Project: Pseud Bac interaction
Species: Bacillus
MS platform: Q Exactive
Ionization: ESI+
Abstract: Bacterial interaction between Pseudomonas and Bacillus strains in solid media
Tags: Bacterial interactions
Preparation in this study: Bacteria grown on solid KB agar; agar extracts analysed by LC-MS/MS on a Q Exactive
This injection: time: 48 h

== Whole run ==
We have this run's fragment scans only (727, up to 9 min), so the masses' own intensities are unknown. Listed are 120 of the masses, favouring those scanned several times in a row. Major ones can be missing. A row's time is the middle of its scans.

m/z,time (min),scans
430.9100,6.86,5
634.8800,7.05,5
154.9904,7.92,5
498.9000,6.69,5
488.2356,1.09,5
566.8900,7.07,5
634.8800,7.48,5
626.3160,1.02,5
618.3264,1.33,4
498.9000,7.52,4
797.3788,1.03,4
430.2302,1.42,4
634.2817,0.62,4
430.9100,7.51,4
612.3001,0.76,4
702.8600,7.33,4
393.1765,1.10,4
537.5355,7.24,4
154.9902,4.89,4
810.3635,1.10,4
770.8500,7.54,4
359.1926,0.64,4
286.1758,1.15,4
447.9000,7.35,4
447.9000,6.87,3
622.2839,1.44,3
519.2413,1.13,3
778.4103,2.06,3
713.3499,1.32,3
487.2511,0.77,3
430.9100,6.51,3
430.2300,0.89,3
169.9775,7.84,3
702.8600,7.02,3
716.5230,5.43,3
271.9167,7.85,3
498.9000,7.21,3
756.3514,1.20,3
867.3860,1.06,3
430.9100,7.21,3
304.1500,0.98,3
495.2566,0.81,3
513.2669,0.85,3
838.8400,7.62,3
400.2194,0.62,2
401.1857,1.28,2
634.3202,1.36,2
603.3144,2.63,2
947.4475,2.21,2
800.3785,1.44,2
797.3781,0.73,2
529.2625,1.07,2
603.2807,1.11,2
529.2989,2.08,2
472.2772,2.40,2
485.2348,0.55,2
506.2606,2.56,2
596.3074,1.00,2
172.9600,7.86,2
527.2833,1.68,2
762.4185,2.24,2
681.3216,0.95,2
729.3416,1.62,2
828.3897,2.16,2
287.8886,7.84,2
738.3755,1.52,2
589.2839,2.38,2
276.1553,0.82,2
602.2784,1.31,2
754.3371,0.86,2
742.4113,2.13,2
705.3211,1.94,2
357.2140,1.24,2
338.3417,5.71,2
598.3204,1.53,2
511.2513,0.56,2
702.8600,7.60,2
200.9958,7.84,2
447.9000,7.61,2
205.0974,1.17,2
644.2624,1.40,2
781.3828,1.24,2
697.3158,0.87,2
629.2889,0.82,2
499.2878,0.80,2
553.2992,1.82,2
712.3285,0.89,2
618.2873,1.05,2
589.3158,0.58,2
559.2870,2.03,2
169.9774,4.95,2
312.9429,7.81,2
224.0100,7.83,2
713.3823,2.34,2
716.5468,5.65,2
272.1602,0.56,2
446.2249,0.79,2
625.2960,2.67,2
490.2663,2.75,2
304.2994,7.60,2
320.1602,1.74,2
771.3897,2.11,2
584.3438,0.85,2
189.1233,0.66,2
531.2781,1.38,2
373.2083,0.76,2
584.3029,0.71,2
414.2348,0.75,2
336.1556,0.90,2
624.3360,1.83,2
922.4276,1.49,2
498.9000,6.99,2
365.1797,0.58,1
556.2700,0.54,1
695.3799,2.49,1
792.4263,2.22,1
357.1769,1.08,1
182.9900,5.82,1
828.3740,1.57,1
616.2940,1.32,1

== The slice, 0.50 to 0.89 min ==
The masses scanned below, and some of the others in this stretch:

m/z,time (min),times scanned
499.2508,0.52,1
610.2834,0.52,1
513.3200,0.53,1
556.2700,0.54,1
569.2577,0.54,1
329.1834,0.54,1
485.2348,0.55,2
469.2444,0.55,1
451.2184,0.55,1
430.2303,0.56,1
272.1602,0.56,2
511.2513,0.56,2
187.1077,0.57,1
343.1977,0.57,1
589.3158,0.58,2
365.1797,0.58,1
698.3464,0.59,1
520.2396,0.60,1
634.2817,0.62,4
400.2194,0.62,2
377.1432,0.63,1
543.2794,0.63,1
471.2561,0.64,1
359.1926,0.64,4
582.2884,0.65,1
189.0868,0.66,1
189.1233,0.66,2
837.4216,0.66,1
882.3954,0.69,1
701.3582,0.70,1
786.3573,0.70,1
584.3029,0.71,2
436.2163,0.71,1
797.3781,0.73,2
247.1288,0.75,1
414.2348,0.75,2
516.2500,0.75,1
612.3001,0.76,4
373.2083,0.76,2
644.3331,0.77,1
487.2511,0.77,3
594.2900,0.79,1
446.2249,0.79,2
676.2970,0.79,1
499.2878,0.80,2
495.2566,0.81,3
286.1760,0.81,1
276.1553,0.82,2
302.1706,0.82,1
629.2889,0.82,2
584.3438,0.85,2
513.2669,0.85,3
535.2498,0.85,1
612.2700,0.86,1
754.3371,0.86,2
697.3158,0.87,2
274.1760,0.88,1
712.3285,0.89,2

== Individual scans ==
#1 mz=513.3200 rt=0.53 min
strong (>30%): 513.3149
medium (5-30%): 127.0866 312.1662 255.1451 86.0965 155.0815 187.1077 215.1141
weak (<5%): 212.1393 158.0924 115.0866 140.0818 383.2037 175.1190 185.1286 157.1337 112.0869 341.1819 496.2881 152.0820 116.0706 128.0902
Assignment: Fragments with one fitting formula: 158.0924 C6H12N3O2+, 157.1337 C8H17N2O+, 152.0820 C7H10N3O+, 140.0818 C6H10N3O+, 116.0706 C5H10NO2+, 115.0866 C5H11N2O+, 112.0869 C5H10N3+, 86.0965 C5H12N+. Formula: undetermined. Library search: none.

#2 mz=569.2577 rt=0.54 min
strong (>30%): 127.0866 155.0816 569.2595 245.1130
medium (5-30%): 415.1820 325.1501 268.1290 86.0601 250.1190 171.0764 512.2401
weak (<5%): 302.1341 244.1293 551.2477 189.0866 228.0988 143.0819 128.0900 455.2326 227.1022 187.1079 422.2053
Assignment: Fragments with one fitting formula: 171.0764 C7H11N2O3+, 86.0601 C4H8NO+. Formula: undetermined. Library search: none.

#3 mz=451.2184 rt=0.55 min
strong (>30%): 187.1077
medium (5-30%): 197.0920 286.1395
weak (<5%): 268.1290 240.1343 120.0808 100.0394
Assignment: Best ion formula, uncertain: C21H31N4O7+. (p = 0.58).
Peak formulas, by exact mass:
- 187.1077 C8H15N2O3+
- 197.0920 C9H13N2O3+
- 286.1395 C12H20N3O5+

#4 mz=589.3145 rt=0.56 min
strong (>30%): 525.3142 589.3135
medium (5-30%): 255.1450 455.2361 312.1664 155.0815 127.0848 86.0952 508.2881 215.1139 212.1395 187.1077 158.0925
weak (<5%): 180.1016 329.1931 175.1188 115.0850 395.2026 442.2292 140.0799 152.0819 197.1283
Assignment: Best ion formula, uncertain: C24H45N8O7S+. (p = 0.52).
Peak formulas, by exact mass:
- 158.0925 C6H12N3O2+
- 175.1188 C6H15N4O2+
- 180.1016 C10H14NO2+
- 187.1077 C8H15N2O3+
- 212.1395 C10H18N3O2+
- 215.1139 C8H15N4O3+
- 255.1450 C11H19N4O3+
- 312.1664 C13H22N5O4+
- 455.2361 C18H31N8O6+
- 508.2881 C23H38N7O6+
- 525.3142 C23H41N8O6+
- 589.3135 precursor

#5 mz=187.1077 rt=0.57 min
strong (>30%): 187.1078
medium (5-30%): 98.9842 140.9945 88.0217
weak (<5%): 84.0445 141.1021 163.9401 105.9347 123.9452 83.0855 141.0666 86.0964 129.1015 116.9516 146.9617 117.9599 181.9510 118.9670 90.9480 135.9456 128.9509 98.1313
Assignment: Composition C8H15N2O3+; not identified further. Possibly formed in the source.

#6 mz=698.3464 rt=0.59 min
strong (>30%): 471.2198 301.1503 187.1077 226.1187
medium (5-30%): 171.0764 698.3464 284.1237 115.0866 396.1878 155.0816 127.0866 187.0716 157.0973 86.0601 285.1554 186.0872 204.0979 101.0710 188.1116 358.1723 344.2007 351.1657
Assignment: Likely formula C29H47N9O11 ([M+H]+, ion C29H48N9O11+). (p = 0.79).
Peak formulas, by exact mass:
- 86.0601 C4H8NO+
- 101.0710 C4H9N2O+
- 115.0866 C5H11N2O+
- 157.0973 C7H13N2O2+
- 171.0764 C7H11N2O3+
- 186.0872 C7H12N3O3+
- 187.0716 C7H11N2O4+
- 187.1077 C8H15N2O3+
- 204.0979 C7H14N3O4+
- 226.1187 C10H16N3O3+
- 284.1237 C12H18N3O5+
- 358.1723 C14H24N5O6+
- 471.2198 C19H31N6O8+
- 698.3464 precursor

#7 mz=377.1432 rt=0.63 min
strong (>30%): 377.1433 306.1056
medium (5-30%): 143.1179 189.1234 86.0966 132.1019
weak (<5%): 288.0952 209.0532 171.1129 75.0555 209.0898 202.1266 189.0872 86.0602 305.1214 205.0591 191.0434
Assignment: Likely formula C15H22N4O6 ([M+Na]+, ion C15H22N4NaO6+). (p = 0.84). Class: Polypeptides. Another ion of the same compound would help confirm this.
Peak formulas, by exact mass:
- 86.0966 C5H12N+
- 132.1019 C6H14NO2+
- 143.1179 C7H15N2O+
- 171.1129 C8H15N2O2+
- 189.1234 C8H17N2O3+
- 209.0532 C7H10N2NaO4+
- 288.0952 C12H15N3NaO4+
- 306.1056 C12H17N3NaO5+
- 377.1433 precursor

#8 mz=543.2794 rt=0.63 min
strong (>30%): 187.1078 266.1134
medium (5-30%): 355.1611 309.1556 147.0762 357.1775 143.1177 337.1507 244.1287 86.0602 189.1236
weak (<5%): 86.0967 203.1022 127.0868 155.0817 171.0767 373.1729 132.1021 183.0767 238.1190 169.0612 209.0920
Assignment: Fragments with one fitting formula: 147.0762 C5H11N2O3+, 143.1177 C7H15N2O+, 86.0602 C4H8NO+. Formula candidates: C26H40N4NaO7+, score 0.11. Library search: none.

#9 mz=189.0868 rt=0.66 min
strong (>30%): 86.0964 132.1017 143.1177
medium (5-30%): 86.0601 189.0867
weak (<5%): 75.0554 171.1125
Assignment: Likely formula C7H12N2O4 ([M+H]+, ion C7H13N2O4+). Much of the strong signal is not assigned to this ion.

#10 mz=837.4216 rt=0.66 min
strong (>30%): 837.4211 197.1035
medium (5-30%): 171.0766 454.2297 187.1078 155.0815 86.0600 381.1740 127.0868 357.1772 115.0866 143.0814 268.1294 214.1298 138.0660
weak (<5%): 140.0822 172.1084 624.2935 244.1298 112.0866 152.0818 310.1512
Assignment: Fragments with one fitting formula: 172.1084 C7H14N3O2+, 171.0766 C7H11N2O3+, 152.0818 C7H10N3O+, 143.0814 C6H11N2O2+, 140.0822 C6H10N3O+, 138.0660 C6H8N3O+, 115.0866 C5H11N2O+, 112.0866 C5H10N3+, 86.0600 C4H8NO+. Formula: undetermined. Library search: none.

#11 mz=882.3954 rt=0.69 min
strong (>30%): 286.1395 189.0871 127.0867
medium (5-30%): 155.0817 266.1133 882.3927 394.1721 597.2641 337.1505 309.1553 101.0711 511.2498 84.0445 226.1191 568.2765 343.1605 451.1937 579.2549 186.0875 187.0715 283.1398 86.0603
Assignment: Best ion formula, uncertain: C36H56N11O15+. (p = 0.59).
Peak formulas, by exact mass:
- 84.0445 C4H6NO+
- 86.0603 C4H8NO+
- 101.0711 C4H9N2O+
- 186.0875 C7H12N3O3+
- 187.0715 C7H11N2O4+
- 189.0871 C7H13N2O4+
- 226.1191 C10H16N3O3+
- 266.1133 C12H16N3O4+
- 286.1395 C12H20N3O5+
- 882.3927 precursor

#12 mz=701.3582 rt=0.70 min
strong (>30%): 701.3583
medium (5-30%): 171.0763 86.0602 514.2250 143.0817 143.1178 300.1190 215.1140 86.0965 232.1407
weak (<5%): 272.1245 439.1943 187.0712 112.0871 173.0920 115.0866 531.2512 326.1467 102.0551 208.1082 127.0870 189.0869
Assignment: Fragments with one fitting formula: 173.0920 C7H13N2O3+, 171.0763 C7H11N2O3+, 143.1178 C7H15N2O+, 143.0817 C6H11N2O2+, 115.0866 C5H11N2O+, 112.0871 C5H10N3+, 102.0551 C4H8NO2+, 86.0965 C5H12N+, 86.0602 C4H8NO+. Formula candidates: C37H46FN8O5+, score 0.24. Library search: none.

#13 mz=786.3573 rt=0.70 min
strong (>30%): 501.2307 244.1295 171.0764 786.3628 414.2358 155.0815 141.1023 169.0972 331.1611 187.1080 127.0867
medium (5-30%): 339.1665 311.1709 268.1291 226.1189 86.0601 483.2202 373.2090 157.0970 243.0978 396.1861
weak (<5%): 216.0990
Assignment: Fragments with one fitting formula: 171.0764 C7H11N2O3+, 169.0972 C8H13N2O2+, 157.0970 C7H13N2O2+, 141.1023 C7H13N2O+, 86.0601 C4H8NO+. Formula: undetermined. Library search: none.

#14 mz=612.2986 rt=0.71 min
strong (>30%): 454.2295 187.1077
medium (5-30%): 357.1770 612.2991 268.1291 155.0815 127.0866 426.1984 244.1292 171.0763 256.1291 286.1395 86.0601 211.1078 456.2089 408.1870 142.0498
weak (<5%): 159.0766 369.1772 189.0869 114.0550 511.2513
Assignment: Best ion formula, uncertain: C26H42N7O10+. (p = 0.68).
Peak formulas, by exact mass:
- 86.0601 C4H8NO+
- 142.0498 C6H8NO3+
- 159.0766 C6H11N2O3+
- 171.0763 C7H11N2O3+
- 187.1077 C8H15N2O3+
- 211.1078 C10H15N2O3+
- 244.1292 C10H18N3O4+
- 256.1291 C11H18N3O4+
- 268.1291 C12H18N3O4+
- 286.1395 C12H20N3O5+
- 357.1770 C15H25N4O6+
- 426.1984 C18H28N5O7+
- 454.2295 C20H32N5O7+
- 456.2089 C19H30N5O8+
- 612.2991 precursor

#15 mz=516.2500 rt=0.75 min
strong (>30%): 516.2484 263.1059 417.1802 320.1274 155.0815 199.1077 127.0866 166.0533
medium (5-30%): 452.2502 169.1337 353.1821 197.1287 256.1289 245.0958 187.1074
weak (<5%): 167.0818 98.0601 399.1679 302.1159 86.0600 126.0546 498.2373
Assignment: Likely formula C22H37N5O7S ([M+H]+, ion C22H38N5O7S+). (p = 0.83).
Peak formulas, by exact mass:
- 98.0601 C5H8NO+
- 166.0533 C5H12NO3S+
- 167.0818 C8H11N2O2+
- 169.1337 C9H17N2O+
- 187.1074 C8H15N2O3+
- 197.1287 C10H17N2O2+
- 199.1077 C9H15N2O3+
- 256.1289 C11H18N3O4+
- 353.1821 C16H25N4O5+
- 417.1802 C17H29N4O6S+
- 452.2502 C21H34N5O6+
- 516.2484 precursor

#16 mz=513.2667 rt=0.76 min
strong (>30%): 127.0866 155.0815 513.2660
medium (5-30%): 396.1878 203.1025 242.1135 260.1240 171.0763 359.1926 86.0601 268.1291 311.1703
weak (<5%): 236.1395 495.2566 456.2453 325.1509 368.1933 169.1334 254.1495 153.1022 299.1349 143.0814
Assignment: [M+H]+ of C22H36N6O8; a weak lead is CC(C)C(NC(=O)C1CCCN1C(=O)CN)C(=O)NCC(=O)N1CCCC1C(=O)NC(CO)C(=O)O or something close to it. (p = 0.70). Class: Polypeptides.
Peak formulas, by exact mass:
- 86.0601 C4H8NO+
- 171.0763 C7H11N2O3+
- 203.1025 C8H15N2O4+
- 236.1395 C12H18N3O2+
- 242.1135 C10H16N3O4+
- 260.1240 C10H18N3O5+
- 268.1291 C12H18N3O4+
- 311.1703 C13H27O8+
- 325.1509 C14H21N4O5+
- 359.1926 C15H27N4O6+
- 368.1933 C16H26N5O5+
- 396.1878 C17H26N5O6+
- 456.2453 C20H34N5O7+
- 495.2566 C22H35N6O7+
- 513.2660 precursor

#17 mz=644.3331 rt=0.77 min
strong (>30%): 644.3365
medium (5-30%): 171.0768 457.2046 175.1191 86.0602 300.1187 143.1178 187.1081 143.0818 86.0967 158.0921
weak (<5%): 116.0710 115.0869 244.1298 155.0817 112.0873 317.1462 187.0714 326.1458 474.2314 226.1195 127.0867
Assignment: Likely formula C26H45N9O10 ([M+H]+, ion C26H46N9O10+). (p = 0.99).
Peak formulas, by exact mass:
- 86.0602 C4H8NO+
- 86.0967 C5H12N+
- 112.0873 C5H10N3+
- 115.0869 C5H11N2O+
- 116.0710 C5H10NO2+
- 143.0818 C6H11N2O2+
- 143.1178 C7H15N2O+
- 158.0921 C6H12N3O2+
- 171.0768 C7H11N2O3+
- 175.1191 C6H15N4O2+
- 187.0714 C7H11N2O4+
- 187.1081 C8H15N2O3+
- 226.1195 C10H16N3O3+
- 300.1187 C12H18N3O6+
- 326.1458 C13H20N5O5+
- 457.2046 C18H29N6O8+
- 474.2314 C18H32N7O8+
- 644.3365 precursor
Ranked candidates for C26H45N9O10 [M+H]+:
- CC(C)CC(NC(=O)CN)C(=O)N1CC(O)CC1C(=O)NCC(=O)NC(CCC(=O)O)C(=O)NC(CCCN=C(N)N)C(=O)O: 11%
- CCC(C)C(NC(=O)CN)C(=O)N1CC(O)CC1C(=O)NCC(=O)NC(CCC(=O)O)C(=O)NC(CCCNC(=N)N)C(=O)O (in silico): 3%
- something else: 86%

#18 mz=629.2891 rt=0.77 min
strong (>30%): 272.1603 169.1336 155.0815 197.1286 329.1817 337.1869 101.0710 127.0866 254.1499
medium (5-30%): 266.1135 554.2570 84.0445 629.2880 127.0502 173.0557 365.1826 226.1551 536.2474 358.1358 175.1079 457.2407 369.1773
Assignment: Likely formula C25H40N8O11 ([M+H]+, ion C25H41N8O11+). (p = 0.82).
Peak formulas, by exact mass:
- 84.0445 C4H6NO+
- 101.0710 C4H9N2O+
- 127.0502 C5H7N2O2+
- 169.1336 C9H17N2O+
- 173.0557 C6H9N2O4+
- 175.1079 C7H15N2O3+
- 197.1286 C10H17N2O2+
- 226.1551 C11H20N3O2+
- 254.1499 C12H20N3O3+
- 266.1135 C12H16N3O4+
- 272.1603 C12H22N3O4+
- 358.1358 C13H20N5O7+
- 365.1826 C17H25N4O5+
- 369.1773 C16H25N4O6+
- 536.2474 C23H34N7O8+
- 554.2570 C23H36N7O9+
- 629.2880 precursor
Ranked candidates for C25H40N8O11 [M+H]+:
- CC(C)C(NC(=O)C1CCCN1C(=O)CNC(=O)C(CCC(N)=O)NC(=O)C(CC(=O)O)NC(=O)CN)C(=O)NCC(=O)O (in silico): 17%
- something else: 83%

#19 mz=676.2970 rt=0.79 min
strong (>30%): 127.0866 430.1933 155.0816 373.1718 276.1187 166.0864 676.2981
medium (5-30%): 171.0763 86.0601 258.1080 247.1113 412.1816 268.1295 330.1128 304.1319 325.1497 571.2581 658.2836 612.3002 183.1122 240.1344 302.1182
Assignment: Likely formula C27H45N7O11S ([M+H]+, ion C27H46N7O11S+). (p = 0.94). Class: Polypeptides.
Peak formulas, by exact mass:
- 86.0601 C4H8NO+
- 171.0763 C7H11N2O3+
- 183.1122 C9H15N2O2+
- 240.1344 C11H18N3O3+
- 258.1080 C10H16N3O5+
- 268.1295 C12H18N3O4+
- 276.1187 C10H18N3O6+
- 430.1933 C17H28N5O8+
- 612.3002 C26H42N7O10+
- 676.2981 precursor

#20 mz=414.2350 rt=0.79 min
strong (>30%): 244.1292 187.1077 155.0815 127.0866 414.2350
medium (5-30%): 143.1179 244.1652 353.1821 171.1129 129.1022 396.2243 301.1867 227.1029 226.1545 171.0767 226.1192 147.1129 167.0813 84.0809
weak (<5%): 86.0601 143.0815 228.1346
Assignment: Composition C18H32N5O6+; not identified further. (p = 0.97). Class: Polypeptides.
Peak formulas, by exact mass:
- 84.0809 C5H10N+
- 86.0601 C4H8NO+
- 129.1022 C6H13N2O+
- 143.0815 C6H11N2O2+
- 143.1179 C7H15N2O+
- 147.1129 C6H15N2O2+
- 167.0813 C8H11N2O2+
- 171.0767 C7H11N2O3+
- 171.1129 C8H15N2O2+
- 187.1077 C8H15N2O3+
- 226.1192 C10H16N3O3+
- 226.1545 C11H20N3O2+
- 227.1029 C10H15N2O4+
- 244.1292 C10H18N3O4+
- 244.1652 C11H22N3O3+
- 301.1867 C13H25N4O4+
- 353.1821 C16H25N4O5+
- 396.2243 C18H30N5O5+
- 414.2350 precursor

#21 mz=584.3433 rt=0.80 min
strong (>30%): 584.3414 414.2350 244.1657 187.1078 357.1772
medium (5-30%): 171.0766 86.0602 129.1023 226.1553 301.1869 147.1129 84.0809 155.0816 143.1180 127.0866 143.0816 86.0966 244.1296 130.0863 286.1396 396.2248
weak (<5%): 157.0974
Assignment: Fragments with one fitting formula: 171.0766 C7H11N2O3+, 157.0974 C7H13N2O2+, 147.1129 C6H15N2O2+, 143.1180 C7H15N2O+, 143.0816 C6H11N2O2+, 130.0863 C6H12NO2+, 129.1023 C6H13N2O+, 86.0966 C5H12N+, 86.0602 C4H8NO+, 84.0809 C5H10N+. Formula: undetermined. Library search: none.

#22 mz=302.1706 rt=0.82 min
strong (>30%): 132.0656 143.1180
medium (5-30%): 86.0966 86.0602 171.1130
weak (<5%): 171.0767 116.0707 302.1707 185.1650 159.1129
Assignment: Likely formula C13H23N3O5 ([M+H]+, ion C13H24N3O5+). (p = 1.00). Class: Carboxylic acids and derivatives.
Peak formulas, by exact mass:
- 86.0602 C4H8NO+
- 86.0966 C5H12N+
- 132.0656 C5H10NO3+
- 143.1180 C7H15N2O+
- 171.1130 C8H15N2O2+
- 302.1707 precursor
Ranked candidates for C13H23N3O5 [M+H]+:
- CC(C)CC(NC(=O)CN)C(=O)N1CC(O)CC1C(=O)O: 27%
- CCC(C)C(NC(=O)CN)C(=O)N1CC(O)CC1C(=O)O (in silico): 6%
- something else: 67%

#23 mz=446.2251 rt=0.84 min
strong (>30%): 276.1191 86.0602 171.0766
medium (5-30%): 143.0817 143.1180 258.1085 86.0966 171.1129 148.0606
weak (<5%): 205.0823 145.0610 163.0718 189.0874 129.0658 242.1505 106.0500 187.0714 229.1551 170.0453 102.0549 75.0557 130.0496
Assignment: Likely formula C18H31N5O8 ([M+H]+, ion C18H32N5O8+). (p = 0.99).
Peak formulas, by exact mass:
- 86.0602 C4H8NO+
- 86.0966 C5H12N+
- 143.0817 C6H11N2O2+
- 143.1180 C7H15N2O+
- 145.0610 C5H9N2O3+
- 148.0606 C5H10NO4+
- 171.0766 C7H11N2O3+
- 171.1129 C8H15N2O2+
- 205.0823 C7H13N2O5+
- 258.1085 C10H16N3O5+
- 276.1191 C10H18N3O6+
Ranked candidates for C18H31N5O8 [M+H]+:
- CC(C)CC(NC(=O)CN)C(=O)N1CC(O)CC1C(=O)NCC(=O)NC(CO)C(=O)O (in silico): 7%
- CCC(C)C(NC(=O)CN)C(=O)N1CC(O)CC1C(=O)NCC(=O)NC(CO)C(=O)O (in silico): 4%
- something else: 89%

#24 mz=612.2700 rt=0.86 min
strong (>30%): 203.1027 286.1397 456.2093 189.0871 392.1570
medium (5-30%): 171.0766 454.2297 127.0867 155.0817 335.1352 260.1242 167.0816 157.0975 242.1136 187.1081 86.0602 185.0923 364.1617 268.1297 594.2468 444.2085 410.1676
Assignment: Fragments with one fitting formula: 171.0766 C7H11N2O3+, 167.0816 C8H11N2O2+, 157.0975 C7H13N2O2+, 86.0602 C4H8NO+. Formula: undetermined. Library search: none.

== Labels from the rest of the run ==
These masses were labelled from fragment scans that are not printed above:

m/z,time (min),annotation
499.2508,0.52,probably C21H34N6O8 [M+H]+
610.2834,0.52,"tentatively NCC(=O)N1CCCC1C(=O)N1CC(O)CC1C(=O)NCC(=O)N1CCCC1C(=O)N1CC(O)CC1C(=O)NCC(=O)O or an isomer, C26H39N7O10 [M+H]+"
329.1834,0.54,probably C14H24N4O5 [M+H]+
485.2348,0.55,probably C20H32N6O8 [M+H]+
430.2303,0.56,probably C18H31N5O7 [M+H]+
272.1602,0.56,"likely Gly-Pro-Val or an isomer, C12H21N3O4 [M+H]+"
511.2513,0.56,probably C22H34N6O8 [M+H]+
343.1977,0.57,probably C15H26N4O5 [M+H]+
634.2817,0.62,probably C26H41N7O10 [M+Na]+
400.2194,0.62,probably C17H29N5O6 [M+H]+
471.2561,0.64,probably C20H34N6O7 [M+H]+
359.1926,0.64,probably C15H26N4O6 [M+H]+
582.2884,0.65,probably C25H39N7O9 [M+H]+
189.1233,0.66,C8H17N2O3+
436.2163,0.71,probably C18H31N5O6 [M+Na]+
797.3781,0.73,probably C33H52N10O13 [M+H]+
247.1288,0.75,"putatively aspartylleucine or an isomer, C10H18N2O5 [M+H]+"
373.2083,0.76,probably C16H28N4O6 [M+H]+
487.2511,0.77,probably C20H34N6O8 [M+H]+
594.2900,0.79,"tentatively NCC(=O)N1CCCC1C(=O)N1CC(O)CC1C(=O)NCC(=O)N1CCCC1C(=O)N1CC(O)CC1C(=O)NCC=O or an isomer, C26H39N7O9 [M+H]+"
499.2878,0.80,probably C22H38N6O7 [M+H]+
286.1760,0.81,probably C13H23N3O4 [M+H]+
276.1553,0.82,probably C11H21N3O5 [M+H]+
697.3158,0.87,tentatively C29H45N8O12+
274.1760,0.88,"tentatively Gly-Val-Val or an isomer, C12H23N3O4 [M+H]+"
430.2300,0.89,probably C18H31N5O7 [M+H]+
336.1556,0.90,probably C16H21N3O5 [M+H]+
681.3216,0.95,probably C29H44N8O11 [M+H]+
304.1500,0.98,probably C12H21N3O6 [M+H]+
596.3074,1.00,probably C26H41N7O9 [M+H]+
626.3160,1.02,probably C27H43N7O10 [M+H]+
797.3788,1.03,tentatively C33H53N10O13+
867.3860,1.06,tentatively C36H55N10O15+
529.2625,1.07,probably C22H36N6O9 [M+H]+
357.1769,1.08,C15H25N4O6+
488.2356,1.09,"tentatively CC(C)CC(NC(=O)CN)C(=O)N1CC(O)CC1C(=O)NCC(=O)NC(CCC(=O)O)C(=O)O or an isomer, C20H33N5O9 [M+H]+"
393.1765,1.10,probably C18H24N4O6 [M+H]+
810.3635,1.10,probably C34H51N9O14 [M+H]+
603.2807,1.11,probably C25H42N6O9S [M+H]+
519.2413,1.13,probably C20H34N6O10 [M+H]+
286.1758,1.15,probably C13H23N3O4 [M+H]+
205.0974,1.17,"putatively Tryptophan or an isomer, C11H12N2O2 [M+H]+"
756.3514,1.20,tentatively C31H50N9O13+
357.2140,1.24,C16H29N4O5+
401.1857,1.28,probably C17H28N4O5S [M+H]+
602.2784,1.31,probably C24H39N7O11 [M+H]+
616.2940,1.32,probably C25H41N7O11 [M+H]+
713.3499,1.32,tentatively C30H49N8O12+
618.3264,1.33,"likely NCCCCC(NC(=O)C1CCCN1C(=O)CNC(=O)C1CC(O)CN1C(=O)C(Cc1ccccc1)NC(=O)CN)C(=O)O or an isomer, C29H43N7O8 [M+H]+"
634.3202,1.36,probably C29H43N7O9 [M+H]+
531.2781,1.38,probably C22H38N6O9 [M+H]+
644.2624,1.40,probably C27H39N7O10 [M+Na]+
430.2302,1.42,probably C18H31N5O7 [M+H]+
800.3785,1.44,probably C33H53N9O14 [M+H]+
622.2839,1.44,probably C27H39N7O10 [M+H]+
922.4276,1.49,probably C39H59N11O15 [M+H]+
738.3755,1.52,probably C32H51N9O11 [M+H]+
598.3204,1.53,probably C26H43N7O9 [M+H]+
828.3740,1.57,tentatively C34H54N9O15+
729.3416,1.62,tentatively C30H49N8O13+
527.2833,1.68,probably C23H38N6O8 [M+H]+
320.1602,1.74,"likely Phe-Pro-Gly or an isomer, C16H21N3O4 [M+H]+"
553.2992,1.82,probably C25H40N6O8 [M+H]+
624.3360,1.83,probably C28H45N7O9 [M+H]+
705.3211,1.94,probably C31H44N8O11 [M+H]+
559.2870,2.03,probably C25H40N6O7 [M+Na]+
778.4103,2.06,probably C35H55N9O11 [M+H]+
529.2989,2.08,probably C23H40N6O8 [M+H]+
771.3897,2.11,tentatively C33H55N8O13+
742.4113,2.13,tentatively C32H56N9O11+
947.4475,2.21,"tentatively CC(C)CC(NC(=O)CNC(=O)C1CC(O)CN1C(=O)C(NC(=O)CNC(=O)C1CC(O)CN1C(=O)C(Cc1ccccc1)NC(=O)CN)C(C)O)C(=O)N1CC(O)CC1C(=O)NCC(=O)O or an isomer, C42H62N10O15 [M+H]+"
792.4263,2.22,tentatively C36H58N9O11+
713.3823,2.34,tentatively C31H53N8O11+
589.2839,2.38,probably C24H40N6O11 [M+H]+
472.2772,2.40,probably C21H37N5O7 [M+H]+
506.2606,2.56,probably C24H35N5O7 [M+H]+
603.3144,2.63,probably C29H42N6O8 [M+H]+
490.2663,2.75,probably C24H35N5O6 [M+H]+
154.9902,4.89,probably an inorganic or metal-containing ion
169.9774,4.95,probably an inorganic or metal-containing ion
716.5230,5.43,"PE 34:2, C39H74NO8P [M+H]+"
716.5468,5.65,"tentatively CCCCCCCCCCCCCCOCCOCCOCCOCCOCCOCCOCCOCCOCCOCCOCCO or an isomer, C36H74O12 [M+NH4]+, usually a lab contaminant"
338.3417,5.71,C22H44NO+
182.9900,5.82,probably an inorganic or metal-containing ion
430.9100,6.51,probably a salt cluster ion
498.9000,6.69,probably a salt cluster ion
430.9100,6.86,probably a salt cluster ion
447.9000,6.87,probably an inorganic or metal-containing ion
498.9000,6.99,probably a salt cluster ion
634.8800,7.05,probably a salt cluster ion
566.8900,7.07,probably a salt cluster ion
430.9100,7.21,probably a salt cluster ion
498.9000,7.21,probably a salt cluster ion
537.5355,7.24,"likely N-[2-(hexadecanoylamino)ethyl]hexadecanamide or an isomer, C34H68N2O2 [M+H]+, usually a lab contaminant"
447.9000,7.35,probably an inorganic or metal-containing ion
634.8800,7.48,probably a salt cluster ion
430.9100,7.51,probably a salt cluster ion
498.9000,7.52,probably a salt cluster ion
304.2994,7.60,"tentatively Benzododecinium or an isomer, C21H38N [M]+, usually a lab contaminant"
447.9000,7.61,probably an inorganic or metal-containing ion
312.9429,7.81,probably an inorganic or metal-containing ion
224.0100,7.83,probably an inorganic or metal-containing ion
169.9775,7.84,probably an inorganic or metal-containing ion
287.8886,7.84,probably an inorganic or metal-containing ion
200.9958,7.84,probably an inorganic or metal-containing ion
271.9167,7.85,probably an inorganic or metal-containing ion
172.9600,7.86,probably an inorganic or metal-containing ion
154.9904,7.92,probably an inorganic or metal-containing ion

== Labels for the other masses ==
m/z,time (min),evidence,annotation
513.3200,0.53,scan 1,unlabelled
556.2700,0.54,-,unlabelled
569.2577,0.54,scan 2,unlabelled
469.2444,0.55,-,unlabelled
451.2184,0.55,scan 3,tentatively C21H31N4O7+
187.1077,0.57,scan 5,probably C8H15N2O3+
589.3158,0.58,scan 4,tentatively C24H45N8O7S+
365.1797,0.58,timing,probably [M+Na]+ of the molecule that gives 343.1977 (C15H26N4O5)
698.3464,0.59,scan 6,probably C29H47N9O11 [M+H]+
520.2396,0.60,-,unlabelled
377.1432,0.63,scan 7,probably C15H22N4O6 [M+Na]+
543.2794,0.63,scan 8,unlabelled
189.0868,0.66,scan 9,probably C7H12N2O4 [M+H]+ (the spectrum may be mixed)
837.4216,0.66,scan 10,unlabelled
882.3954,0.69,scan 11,tentatively C36H56N11O15+
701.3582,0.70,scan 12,unlabelled
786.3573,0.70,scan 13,unlabelled
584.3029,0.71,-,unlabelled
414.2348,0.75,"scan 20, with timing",probably [M+H]+ of the molecule that gives 436.2163 (C18H31N5O6)
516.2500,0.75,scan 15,probably C22H37N5O7S [M+H]+
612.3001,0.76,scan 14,tentatively C26H42N7O10+
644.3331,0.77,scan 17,probably C26H45N9O10 [M+H]+
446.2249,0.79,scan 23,probably C18H31N5O8 [M+H]+
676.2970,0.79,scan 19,probably C27H45N7O11S [M+H]+
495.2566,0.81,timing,probably [M+H-H2O]+ of the molecule that gives 513.2669 (C22H36N6O8)
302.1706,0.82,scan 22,probably C13H23N3O5 [M+H]+
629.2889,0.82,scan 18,probably C25H40N8O11 [M+H]+
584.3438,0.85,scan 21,unlabelled
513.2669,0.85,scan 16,"tentatively CC(C)C(NC(=O)C1CCCN1C(=O)CN)C(=O)NCC(=O)N1CCCC1C(=O)NC(CO)C(=O)O or an isomer, C22H36N6O8 [M+H]+"
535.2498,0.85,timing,probably [M+Na]+ of the molecule that gives 513.2669 (C22H36N6O8)
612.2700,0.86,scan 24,unlabelled
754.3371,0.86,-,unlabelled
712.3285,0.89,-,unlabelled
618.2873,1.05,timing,probably [M+Na]+ of the molecule that gives 596.3074 (C26H41N7O9)
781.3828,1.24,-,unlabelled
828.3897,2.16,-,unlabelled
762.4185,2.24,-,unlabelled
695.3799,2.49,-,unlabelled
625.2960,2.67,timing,probably [M+Na]+ of the molecule that gives 603.3144 (C29H42N6O8)
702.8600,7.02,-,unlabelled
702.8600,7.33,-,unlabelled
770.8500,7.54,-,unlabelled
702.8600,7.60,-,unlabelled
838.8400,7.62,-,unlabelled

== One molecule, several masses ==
- At 0.57 min, 2 masses probably come from one molecule, C15H26N4O5: 343.1977 [M+H]+ and 365.1797 [M+Na]+.
- At 0.71 min, 2 masses probably come from one molecule, C18H31N5O6: 436.2163 [M+Na]+ and 414.2348 [M+H]+.
- At 0.85 min, 3 masses probably come from one molecule, tentatively CC(C)C(NC(=O)C1CCCN1C(=O)CN)C(=O)NCC(=O)N1CCCC1C(=O)NC(CO)C(=O)O or an isomer (C22H36N6O8): 513.2669 [M+H]+, 535.2498 [M+Na]+ and 495.2566 [M+H-H2O]+.
- At 1.00 min, 2 masses probably come from one molecule, C26H41N7O9: 596.3074 [M+H]+ and 618.2873 [M+Na]+.
- At 2.63 min, 2 masses probably come from one molecule, C29H42N6O8: 603.3144 [M+H]+ and 625.2960 [M+Na]+.